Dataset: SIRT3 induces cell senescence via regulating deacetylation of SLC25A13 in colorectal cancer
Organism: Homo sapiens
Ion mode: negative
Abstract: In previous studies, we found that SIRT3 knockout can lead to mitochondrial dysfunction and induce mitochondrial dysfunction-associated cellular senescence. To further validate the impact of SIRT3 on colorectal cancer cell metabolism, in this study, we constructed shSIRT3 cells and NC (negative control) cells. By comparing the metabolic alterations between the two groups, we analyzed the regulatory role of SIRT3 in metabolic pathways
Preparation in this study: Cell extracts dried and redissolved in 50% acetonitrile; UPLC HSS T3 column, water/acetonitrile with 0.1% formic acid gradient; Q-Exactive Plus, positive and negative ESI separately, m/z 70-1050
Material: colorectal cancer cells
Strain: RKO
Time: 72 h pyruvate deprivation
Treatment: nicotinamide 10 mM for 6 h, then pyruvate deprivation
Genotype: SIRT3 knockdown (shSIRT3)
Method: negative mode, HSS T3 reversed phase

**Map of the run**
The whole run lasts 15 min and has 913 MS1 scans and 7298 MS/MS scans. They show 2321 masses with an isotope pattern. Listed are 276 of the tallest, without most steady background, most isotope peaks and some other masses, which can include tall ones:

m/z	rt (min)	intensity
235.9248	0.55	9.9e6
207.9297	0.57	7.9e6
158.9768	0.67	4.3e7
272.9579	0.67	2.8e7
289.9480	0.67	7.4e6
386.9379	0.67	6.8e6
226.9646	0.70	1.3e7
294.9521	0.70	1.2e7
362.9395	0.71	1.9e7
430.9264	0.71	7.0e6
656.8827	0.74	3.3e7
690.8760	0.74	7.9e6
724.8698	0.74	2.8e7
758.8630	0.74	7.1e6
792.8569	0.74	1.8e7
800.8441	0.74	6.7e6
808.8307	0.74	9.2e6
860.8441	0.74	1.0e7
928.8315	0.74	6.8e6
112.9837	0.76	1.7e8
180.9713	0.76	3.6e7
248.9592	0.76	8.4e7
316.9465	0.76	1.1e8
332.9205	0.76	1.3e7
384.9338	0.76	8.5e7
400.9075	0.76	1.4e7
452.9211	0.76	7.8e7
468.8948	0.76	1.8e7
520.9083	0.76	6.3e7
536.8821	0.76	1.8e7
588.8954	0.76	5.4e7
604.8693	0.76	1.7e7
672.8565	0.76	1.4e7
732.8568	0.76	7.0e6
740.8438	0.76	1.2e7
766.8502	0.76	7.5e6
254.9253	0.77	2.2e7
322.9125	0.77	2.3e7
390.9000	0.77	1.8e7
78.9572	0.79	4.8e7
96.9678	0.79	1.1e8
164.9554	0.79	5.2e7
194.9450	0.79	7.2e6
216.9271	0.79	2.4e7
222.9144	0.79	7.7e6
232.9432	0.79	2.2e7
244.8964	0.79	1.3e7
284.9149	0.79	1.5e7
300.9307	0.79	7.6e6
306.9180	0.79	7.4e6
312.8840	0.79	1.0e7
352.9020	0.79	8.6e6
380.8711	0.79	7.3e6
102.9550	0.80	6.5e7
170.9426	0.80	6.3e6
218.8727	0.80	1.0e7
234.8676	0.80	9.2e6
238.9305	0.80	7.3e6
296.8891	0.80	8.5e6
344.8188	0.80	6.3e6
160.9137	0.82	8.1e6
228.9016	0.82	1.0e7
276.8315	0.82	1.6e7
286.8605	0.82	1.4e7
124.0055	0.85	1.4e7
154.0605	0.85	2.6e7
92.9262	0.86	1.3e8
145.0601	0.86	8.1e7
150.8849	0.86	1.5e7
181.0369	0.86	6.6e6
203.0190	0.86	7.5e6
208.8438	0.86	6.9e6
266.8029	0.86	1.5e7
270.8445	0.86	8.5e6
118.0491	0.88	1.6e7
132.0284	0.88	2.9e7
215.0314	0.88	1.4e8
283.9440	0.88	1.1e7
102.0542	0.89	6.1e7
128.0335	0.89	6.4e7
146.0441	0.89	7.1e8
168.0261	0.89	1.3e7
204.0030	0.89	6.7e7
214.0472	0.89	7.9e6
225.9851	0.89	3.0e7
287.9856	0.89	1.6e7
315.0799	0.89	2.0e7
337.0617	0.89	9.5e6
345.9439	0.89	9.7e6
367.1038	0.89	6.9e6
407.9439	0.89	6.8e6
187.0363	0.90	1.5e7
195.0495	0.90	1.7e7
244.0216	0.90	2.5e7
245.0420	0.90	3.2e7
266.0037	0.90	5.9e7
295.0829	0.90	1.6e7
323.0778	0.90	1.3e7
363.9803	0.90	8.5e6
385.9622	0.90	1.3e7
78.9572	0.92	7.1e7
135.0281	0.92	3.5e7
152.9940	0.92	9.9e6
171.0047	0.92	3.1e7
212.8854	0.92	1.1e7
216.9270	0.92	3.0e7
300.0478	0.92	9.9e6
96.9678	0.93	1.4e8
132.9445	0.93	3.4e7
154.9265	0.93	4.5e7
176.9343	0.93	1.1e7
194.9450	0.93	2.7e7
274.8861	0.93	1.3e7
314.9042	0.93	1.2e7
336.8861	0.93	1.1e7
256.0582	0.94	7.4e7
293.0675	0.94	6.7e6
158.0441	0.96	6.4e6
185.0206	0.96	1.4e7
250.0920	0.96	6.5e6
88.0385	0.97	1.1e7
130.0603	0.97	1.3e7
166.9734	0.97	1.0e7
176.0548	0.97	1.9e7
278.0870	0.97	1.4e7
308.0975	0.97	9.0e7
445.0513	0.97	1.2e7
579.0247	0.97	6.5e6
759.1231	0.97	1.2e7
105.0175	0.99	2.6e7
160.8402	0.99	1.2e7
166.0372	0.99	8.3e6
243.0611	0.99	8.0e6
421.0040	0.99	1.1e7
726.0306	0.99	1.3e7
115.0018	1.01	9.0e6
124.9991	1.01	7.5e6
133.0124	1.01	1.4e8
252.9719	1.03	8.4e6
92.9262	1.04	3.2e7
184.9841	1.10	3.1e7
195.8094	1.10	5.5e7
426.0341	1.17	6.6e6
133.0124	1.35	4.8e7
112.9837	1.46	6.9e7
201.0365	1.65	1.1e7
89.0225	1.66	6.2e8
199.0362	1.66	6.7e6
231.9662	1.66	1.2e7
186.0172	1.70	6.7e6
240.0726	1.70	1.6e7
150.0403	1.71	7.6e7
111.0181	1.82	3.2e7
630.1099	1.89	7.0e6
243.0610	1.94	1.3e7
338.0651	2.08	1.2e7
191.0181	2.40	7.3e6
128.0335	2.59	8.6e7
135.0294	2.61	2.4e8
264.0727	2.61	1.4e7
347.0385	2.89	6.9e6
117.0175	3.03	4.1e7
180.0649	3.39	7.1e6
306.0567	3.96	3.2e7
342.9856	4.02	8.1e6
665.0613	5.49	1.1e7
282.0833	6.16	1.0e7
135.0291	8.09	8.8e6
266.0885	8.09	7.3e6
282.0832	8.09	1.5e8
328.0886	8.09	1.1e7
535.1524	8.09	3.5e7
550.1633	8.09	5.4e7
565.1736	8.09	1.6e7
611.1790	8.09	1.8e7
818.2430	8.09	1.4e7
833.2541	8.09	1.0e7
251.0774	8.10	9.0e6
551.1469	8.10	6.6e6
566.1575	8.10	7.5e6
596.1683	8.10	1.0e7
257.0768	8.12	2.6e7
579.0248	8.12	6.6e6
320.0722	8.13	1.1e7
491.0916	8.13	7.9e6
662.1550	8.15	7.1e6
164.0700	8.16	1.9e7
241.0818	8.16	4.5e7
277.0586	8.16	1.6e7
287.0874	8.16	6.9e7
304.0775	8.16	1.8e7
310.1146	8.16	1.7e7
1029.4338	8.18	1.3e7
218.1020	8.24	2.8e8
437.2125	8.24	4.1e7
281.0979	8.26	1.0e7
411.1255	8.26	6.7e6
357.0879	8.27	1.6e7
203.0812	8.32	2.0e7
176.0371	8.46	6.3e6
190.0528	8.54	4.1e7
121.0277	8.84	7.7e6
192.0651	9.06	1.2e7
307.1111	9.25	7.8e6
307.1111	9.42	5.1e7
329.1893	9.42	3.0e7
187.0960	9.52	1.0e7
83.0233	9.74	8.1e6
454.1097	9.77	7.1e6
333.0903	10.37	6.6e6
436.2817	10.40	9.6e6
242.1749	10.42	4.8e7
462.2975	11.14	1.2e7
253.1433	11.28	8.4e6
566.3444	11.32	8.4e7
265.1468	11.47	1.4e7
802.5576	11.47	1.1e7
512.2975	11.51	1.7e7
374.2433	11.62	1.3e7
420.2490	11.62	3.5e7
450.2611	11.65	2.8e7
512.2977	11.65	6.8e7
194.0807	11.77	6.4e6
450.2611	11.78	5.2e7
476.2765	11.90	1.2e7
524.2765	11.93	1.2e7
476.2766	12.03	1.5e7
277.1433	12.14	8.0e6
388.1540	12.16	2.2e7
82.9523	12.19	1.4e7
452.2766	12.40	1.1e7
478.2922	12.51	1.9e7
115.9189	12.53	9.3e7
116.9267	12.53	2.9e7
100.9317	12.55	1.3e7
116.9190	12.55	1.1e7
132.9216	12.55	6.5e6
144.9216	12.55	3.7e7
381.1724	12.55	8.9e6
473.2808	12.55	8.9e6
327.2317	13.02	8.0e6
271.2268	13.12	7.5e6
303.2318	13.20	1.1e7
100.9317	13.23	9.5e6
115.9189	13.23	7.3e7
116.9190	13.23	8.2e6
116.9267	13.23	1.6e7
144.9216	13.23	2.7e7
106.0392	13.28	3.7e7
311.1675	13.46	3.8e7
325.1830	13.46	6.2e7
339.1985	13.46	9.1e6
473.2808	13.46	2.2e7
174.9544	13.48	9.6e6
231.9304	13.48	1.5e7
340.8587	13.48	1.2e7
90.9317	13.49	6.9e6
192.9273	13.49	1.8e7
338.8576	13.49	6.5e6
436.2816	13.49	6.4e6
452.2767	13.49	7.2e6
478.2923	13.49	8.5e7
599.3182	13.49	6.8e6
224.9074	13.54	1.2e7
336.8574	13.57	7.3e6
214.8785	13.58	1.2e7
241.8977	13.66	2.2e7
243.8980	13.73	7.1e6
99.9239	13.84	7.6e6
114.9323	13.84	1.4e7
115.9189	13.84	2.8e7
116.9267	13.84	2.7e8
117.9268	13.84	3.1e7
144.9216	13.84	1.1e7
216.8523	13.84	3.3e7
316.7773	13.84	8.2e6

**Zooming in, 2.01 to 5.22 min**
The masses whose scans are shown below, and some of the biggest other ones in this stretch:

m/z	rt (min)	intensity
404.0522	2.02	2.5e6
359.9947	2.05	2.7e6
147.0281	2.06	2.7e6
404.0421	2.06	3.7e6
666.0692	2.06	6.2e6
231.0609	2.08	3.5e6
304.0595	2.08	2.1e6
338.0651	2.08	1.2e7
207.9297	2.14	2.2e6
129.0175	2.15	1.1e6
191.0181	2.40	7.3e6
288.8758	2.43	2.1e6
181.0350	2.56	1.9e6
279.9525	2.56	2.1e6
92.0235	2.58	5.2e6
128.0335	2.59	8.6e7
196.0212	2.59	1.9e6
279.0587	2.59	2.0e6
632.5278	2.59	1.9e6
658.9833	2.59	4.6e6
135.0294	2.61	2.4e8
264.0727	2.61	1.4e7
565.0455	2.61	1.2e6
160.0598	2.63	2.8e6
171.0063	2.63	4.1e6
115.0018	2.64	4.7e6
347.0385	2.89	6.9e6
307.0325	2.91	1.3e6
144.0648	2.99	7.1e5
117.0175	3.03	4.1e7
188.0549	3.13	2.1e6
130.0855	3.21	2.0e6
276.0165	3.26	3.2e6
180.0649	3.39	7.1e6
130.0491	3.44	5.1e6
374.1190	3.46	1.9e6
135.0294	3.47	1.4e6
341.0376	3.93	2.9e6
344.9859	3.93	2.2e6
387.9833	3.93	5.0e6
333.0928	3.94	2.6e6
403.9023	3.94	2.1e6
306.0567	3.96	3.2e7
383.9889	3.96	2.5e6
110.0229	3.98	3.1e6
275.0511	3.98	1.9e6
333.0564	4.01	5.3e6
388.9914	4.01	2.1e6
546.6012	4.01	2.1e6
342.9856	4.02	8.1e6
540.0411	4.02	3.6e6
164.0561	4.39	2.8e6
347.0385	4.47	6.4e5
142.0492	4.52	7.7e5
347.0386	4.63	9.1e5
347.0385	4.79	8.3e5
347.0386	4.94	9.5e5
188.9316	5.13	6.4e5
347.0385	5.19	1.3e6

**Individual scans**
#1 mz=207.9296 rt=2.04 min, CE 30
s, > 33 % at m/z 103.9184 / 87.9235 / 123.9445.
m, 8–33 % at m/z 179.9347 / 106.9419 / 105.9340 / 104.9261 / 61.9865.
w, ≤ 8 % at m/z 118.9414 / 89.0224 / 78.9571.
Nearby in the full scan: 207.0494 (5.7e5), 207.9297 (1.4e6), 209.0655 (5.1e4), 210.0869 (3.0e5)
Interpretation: Reads as inorganic or metal-containing ion.

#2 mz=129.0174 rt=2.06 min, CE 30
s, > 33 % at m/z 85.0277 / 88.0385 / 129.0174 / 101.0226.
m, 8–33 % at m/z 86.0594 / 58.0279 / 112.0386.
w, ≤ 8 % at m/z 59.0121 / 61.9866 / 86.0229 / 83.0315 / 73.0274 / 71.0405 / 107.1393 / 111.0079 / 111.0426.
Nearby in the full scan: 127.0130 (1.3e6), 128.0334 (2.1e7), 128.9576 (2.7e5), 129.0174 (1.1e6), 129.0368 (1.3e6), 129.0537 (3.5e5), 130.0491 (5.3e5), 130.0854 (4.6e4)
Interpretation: Neutral losses: CO to 101.0226, CO2 to 85.0277. The spectrum may be mixed.

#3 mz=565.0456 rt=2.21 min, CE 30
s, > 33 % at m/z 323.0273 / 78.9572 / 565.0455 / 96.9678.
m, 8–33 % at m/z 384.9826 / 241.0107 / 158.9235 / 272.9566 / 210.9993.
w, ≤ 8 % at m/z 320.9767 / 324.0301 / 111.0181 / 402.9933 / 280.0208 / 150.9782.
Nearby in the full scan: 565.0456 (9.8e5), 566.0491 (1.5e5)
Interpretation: Putatively Uridine diphosphate glucose (C15H24N2O17P2, [M-H]-): O=c1nc(O)ccn1C1OC(COP(=O)(O)OP(=O)(O)OC2OC(CO)C(O)C(O)C2O)C(O)C1O Isomers are not excluded. Class: Nucleosides, nucleotides, and analogues > Pyrimidine nucleotides.
Assigned peaks:
241.0107: C6H10O8P-
280.0208: C8H11NO8P-
320.9767: C6H11O11P2-
323.0273: C9H12N2O9P-
384.9826: C9H11N2O11P2- (C6H12O6 lost)
402.9933: C9H13N2O12P2- (C6H10O5 lost)
565.0455: C15H23N2O17P2- precursor

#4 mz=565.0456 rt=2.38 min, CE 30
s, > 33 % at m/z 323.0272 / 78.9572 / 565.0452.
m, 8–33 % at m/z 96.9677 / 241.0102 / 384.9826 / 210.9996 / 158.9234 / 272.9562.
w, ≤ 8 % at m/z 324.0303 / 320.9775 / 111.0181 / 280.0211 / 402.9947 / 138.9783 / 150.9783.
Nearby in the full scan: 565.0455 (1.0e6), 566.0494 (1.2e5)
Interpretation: Level 2: Uridine diphosphate glucose | C15H24N2O17P2 | [M-H]- | O=c1nc(O)ccn1C1OC(COP(=O)(O)OP(=O)(O)OC2OC(CO)C(O)C(O)C2O)C(O)C1O Isomers are not excluded.
Assigned peaks:
210.9996: C5H8O7P-
241.0102: C6H10O8P-
280.0211: C8H11NO8P-
323.0272: C9H12N2O9P-
384.9826: C9H11N2O11P2- (C6H12O6 lost)
565.0452: C15H23N2O17P2- precursor

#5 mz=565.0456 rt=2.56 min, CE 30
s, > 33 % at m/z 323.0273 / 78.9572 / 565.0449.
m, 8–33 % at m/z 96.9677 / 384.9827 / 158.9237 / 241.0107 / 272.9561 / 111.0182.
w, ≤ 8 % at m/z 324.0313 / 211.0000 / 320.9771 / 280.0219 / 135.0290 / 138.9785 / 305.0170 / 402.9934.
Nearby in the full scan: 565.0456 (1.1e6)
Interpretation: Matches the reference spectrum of Uridine diphosphate glucose. Formula C15H24N2O17P2, ion [M-H]-, structure O=c1nc(O)ccn1C1OC(COP(=O)(O)OP(=O)(O)OC2OC(CO)C(O)C(O)C2O)C(O)C1O. A positional isomer or stereoisomer could give the same spectrum.
Assigned peaks:
138.9785: C2H4O5P-
211.0000: C5H8O7P-
241.0107: C6H10O8P-
280.0219: C8H11NO8P-
320.9771: C6H11O11P2-
323.0273: C9H12N2O9P-
384.9827: C9H11N2O11P2- (C6H12O6 lost)
402.9934: C9H13N2O12P2- (C6H10O5 lost)
565.0449: C15H23N2O17P2- precursor

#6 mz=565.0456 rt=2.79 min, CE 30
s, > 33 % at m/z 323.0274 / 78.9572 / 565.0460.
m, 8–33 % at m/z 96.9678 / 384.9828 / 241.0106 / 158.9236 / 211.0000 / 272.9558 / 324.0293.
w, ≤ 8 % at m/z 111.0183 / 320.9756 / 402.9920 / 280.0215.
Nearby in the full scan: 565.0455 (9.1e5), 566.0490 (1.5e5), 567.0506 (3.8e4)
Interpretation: [M-H]-, C15H24N2O17P2, O=c1nc(O)ccn1C1OC(COP(=O)(O)OP(=O)(O)OC2OC(CO)C(O)C(O)C2O)C(O)C1O, Uridine diphosphate glucose [level 2] A positional isomer or stereoisomer could give the same spectrum. Class: Pyrimidine nucleotides.
Assigned peaks:
211.0000: C5H8O7P-
241.0106: C6H10O8P-
280.0215: C8H11NO8P-
323.0274: C9H12N2O9P-
384.9828: C9H11N2O11P2- (C6H12O6 lost)
402.9920: C9H13N2O12P2- (C6H10O5 lost)
565.0460: C15H23N2O17P2- precursor

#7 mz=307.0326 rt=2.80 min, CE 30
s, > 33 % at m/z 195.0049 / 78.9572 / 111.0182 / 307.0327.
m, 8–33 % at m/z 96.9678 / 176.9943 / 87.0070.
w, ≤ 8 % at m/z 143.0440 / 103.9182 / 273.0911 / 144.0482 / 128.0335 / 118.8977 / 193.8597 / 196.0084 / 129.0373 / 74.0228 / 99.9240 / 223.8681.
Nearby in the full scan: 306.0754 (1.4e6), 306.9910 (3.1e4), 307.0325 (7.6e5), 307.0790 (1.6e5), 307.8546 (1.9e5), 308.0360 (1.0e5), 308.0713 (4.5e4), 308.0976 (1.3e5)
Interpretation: [M-H]- of Deoxyuridine-monophosphate (C9H13N2O8P); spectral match. O=c1nc(O)ccn1C1CC(O)C(COP(=O)(O)O)O1.
Assigned peaks:
176.9943: C5H6O5P- (C4H6N2O3 lost)
195.0049: C5H8O6P- (*C1CC(O)C(COP(=O)(O)O)O1)
307.0327: C9H12N2O8P- precursor

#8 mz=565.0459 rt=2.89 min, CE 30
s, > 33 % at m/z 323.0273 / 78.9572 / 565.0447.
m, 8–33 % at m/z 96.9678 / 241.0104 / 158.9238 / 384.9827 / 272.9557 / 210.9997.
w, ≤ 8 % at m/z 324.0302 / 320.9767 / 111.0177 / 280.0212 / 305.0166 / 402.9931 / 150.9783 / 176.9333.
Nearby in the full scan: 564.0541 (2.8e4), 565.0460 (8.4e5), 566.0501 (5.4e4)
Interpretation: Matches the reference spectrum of Uridine diphosphate glucose. Formula C15H24N2O17P2, ion [M-H]-, structure O=c1nc(O)ccn1C1OC(COP(=O)(O)OP(=O)(O)OC2OC(CO)C(O)C(O)C2O)C(O)C1O. A positional isomer or stereoisomer could give the same spectrum.
Assigned peaks:
210.9997: C5H8O7P-
241.0104: C6H10O8P-
272.9557: C5H7O9P2-
280.0212: C8H11NO8P-
305.0166: C9H10N2O8P-
320.9767: C6H11O11P2-
323.0273: C9H12N2O9P-
384.9827: C9H11N2O11P2- (C6H12O6 lost)
402.9931: C9H13N2O12P2- (C6H10O5 lost)
565.0447: C15H23N2O17P2- precursor

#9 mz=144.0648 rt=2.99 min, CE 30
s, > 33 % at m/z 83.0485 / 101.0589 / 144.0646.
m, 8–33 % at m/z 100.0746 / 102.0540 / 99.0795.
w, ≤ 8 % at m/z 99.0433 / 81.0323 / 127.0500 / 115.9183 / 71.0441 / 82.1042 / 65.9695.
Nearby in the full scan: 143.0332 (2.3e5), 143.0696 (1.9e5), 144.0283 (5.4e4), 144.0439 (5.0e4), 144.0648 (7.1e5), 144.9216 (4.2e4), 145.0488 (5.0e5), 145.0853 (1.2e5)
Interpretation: Neutral losses: C2H2O to 102.0540, HNCO to 101.0589, CO2 to 100.0746.

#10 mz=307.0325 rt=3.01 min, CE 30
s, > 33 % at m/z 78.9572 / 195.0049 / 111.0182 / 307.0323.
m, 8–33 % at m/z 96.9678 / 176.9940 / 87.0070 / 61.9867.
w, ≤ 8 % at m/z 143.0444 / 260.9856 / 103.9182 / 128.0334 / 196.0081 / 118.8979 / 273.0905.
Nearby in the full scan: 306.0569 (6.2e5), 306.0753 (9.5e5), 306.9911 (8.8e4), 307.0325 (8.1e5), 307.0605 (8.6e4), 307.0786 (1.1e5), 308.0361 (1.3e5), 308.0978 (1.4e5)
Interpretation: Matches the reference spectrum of Deoxyuridine-monophosphate. Formula C9H13N2O8P, ion [M-H]-, structure O=c1nc(O)ccn1C1CC(O)C(COP(=O)(O)O)O1. Compound class: Nucleosides, nucleotides, and analogues > Pyrimidine nucleotides.
Assigned peaks:
176.9940: C5H6O5P- (C4H6N2O3 lost)
195.0049: C5H8O6P- (*C1CC(O)C(COP(=O)(O)O)O1)
307.0323: C9H12N2O8P- precursor

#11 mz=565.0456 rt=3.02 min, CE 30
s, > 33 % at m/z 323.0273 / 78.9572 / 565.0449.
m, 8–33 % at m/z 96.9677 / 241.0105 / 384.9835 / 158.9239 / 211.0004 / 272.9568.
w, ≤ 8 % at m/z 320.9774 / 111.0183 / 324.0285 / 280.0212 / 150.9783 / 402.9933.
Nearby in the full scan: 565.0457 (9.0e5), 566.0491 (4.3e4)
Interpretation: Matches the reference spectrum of Uridine diphosphate glucose. Formula C15H24N2O17P2, ion [M-H]-, structure O=c1nc(O)ccn1C1OC(COP(=O)(O)OP(=O)(O)OC2OC(CO)C(O)C(O)C2O)C(O)C1O. Regioisomers cannot be ruled out by MS2. Class: Pyrimidine nucleotides.
Assigned peaks:
211.0004: C5H8O7P-
241.0105: C6H10O8P-
280.0212: C8H11NO8P-
323.0273: C9H12N2O9P-
565.0449: C15H23N2O17P2- precursor

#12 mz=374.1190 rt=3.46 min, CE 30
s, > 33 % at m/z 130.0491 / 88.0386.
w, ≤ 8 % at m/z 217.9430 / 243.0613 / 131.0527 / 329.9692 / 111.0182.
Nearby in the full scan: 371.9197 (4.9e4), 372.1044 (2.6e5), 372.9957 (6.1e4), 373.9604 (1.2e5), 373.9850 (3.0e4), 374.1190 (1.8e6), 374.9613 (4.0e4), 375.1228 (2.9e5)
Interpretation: Unknown.

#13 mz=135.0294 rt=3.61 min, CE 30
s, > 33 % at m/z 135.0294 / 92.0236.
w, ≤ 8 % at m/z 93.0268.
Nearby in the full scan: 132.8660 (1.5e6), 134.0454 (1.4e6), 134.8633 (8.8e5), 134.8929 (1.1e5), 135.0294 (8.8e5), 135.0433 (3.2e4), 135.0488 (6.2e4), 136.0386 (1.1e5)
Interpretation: Ion formula probably C4H7O5-. A better scan would help confirm this. The spectrum may be mixed.

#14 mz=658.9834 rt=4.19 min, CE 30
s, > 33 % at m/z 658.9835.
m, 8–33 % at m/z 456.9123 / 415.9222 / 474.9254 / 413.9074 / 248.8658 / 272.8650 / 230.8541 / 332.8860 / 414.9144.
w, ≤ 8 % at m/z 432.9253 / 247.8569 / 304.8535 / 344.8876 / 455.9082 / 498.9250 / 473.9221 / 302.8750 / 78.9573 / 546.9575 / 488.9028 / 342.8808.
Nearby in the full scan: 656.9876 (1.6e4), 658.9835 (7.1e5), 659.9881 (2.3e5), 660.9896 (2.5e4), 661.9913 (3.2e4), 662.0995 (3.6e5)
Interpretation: Reads as inorganic or metal-containing ion.

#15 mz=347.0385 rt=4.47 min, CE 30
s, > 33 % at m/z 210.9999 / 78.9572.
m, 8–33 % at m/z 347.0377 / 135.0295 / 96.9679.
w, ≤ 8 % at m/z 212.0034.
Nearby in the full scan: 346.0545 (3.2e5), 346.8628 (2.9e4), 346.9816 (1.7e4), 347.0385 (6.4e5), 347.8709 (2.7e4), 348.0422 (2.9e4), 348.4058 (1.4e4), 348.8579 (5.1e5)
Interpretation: Composition C10H12N4O8P-; not identified further. Class: Purine nucleotides.
Assigned peaks:
210.9999: C5H8O7P- (C5H4N4O lost)
347.0377: C10H12N4O8P- precursor

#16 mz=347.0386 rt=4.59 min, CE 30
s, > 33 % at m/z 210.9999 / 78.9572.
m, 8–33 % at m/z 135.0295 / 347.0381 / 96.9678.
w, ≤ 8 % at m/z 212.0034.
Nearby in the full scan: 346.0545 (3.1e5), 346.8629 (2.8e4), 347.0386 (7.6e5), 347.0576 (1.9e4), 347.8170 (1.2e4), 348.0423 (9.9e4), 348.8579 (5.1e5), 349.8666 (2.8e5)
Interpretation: Composition C10H12N4O8P-; not identified further. Class: Purine nucleotides.
Assigned peaks:
135.0295: C4H7O5-
210.9999: C5H8O7P- (C5H4N4O lost)
347.0381: C10H12N4O8P- precursor

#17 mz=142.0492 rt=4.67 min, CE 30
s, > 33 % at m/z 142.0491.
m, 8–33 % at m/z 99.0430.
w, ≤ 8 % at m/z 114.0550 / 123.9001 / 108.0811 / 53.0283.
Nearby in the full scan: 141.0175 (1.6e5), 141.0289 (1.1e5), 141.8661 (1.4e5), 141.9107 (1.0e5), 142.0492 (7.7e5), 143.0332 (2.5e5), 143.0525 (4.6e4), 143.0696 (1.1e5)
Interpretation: Neutral losses: CO to 114.0550, HNCO to 99.0430.

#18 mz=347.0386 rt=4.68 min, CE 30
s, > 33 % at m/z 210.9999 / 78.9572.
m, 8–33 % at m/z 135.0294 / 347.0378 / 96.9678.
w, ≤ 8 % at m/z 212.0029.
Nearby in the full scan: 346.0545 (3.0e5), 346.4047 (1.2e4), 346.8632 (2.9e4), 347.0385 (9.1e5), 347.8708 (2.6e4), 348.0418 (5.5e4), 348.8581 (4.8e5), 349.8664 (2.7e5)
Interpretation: Composition C10H12N4O8P-; not identified further. Class: Purine nucleotides.
Assigned peaks:
135.0294: C4H7O5-
210.9999: C5H8O7P- (C5H4N4O lost)
347.0378: C10H12N4O8P- precursor

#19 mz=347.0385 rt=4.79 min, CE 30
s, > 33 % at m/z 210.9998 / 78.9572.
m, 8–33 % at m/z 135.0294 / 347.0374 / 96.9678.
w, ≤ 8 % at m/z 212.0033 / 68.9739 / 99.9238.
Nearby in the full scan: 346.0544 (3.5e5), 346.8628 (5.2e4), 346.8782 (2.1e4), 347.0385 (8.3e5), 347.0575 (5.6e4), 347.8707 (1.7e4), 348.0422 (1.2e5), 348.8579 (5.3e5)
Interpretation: Composition C10H12N4O8P-; not identified further. Class: Purine nucleotides.
Assigned peaks:
135.0294: C4H7O5-
210.9998: C5H8O7P- (C5H4N4O lost)
347.0374: C10H12N4O8P- precursor

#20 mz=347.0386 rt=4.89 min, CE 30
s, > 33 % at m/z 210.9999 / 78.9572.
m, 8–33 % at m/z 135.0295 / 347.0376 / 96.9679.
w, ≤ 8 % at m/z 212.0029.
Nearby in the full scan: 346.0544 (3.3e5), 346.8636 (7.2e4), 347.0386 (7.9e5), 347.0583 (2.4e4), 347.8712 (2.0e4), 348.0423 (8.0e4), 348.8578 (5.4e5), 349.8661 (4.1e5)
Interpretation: Composition C10H12N4O8P-; not identified further. Class: Purine nucleotides.
Assigned peaks:
210.9999: C5H8O7P- (C5H4N4O lost)
347.0376: C10H12N4O8P- precursor

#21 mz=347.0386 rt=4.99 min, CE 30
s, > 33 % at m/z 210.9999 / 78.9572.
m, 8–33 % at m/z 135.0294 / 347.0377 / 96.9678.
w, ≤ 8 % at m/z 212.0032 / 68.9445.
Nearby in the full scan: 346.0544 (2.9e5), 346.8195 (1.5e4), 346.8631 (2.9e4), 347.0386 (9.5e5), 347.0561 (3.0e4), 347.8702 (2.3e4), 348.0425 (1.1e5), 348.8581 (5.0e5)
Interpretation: Composition C10H12N4O8P-; not identified further. Class: Purine nucleotides.
Assigned peaks:
135.0294: C4H7O5-
210.9999: C5H8O7P- (C5H4N4O lost)
347.0377: C10H12N4O8P- precursor

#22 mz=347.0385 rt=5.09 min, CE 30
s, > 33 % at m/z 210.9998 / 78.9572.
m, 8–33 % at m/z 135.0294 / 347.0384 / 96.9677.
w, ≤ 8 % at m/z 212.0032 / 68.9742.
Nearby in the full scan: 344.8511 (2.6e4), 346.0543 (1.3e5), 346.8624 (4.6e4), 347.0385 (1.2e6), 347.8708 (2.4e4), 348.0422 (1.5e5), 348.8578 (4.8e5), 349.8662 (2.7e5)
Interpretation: Composition C10H12N4O8P-; not identified further.
Assigned peaks:
135.0294: C4H7O5-
210.9998: C5H8O7P- (C5H4N4O lost)
347.0384: C10H12N4O8P- precursor

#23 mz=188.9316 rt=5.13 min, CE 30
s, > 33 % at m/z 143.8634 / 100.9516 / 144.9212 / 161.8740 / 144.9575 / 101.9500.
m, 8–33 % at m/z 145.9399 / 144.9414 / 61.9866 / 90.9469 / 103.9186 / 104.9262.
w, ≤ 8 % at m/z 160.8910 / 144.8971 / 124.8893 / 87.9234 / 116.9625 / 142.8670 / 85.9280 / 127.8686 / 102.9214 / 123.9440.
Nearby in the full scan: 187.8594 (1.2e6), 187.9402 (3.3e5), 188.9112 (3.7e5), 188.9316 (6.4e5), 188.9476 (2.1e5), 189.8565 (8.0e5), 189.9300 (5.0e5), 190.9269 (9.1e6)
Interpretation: Reads as inorganic or metal-containing ion.

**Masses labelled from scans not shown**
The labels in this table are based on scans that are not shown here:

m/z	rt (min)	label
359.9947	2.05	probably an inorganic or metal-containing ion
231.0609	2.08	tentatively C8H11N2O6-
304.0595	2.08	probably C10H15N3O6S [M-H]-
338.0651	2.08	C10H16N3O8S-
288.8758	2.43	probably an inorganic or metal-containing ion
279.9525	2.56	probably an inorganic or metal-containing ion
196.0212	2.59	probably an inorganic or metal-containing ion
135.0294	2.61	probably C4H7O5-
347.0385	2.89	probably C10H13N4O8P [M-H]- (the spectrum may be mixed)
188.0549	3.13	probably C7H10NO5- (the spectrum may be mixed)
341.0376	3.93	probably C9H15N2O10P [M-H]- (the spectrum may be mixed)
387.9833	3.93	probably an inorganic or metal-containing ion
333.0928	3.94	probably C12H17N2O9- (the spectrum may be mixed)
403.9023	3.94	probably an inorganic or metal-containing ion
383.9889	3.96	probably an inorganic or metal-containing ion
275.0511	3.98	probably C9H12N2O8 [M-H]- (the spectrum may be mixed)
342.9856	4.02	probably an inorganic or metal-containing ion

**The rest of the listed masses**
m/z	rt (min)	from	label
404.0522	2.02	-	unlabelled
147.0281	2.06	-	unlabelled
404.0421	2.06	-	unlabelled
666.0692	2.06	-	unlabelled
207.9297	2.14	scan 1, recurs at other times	probably an inorganic or metal-containing ion (perhaps background, or a peak's tail)
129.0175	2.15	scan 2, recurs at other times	unlabelled (perhaps background, or a peak's tail)
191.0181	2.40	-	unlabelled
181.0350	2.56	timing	probably [M+HCOO]- of the molecule that gives 135.0294 (C4H8O5)
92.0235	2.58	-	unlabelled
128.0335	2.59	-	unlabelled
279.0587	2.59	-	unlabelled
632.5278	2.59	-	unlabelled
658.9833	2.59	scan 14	probably an inorganic or metal-containing ion
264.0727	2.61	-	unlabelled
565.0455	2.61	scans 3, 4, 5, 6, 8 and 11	putatively Uridine diphosphate glucose or an isomer, C15H24N2O17P2 [M-H]-
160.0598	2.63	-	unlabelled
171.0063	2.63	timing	probably [M+Cl]- of the molecule that gives 135.0294 (C4H8O5)
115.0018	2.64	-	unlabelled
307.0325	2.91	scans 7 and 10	putatively Deoxyuridine-monophosphate, C9H13N2O8P [M-H]-
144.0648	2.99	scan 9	unlabelled
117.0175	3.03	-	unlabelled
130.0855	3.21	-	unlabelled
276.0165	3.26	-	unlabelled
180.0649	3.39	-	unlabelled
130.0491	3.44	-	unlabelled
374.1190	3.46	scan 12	unlabelled
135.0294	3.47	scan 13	tentatively C4H7O5- (the spectrum may be mixed)
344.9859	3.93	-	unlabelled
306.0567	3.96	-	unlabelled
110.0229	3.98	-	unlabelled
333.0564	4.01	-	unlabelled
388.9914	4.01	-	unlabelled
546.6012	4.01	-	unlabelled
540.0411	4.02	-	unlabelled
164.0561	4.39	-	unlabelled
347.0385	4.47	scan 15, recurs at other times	C10H12N4O8P- (perhaps background, or a peak's tail)
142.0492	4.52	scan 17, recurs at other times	unlabelled (perhaps background, or a peak's tail)
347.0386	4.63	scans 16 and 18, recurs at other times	C10H12N4O8P- (perhaps background, or a peak's tail)
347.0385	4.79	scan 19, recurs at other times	C10H12N4O8P- (perhaps background, or a peak's tail)
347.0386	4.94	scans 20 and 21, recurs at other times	C10H12N4O8P- (perhaps background, or a peak's tail)
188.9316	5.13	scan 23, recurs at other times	probably an inorganic or metal-containing ion (perhaps background, or a peak's tail)
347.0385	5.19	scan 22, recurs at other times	C10H12N4O8P- (perhaps background, or a peak's tail)

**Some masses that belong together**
- At 2.61 min, 3 masses probably come from one molecule, C4H8O5: 135.0294 [M-H]-, 181.0350 [M+HCOO]- and 171.0063 [M+Cl]-.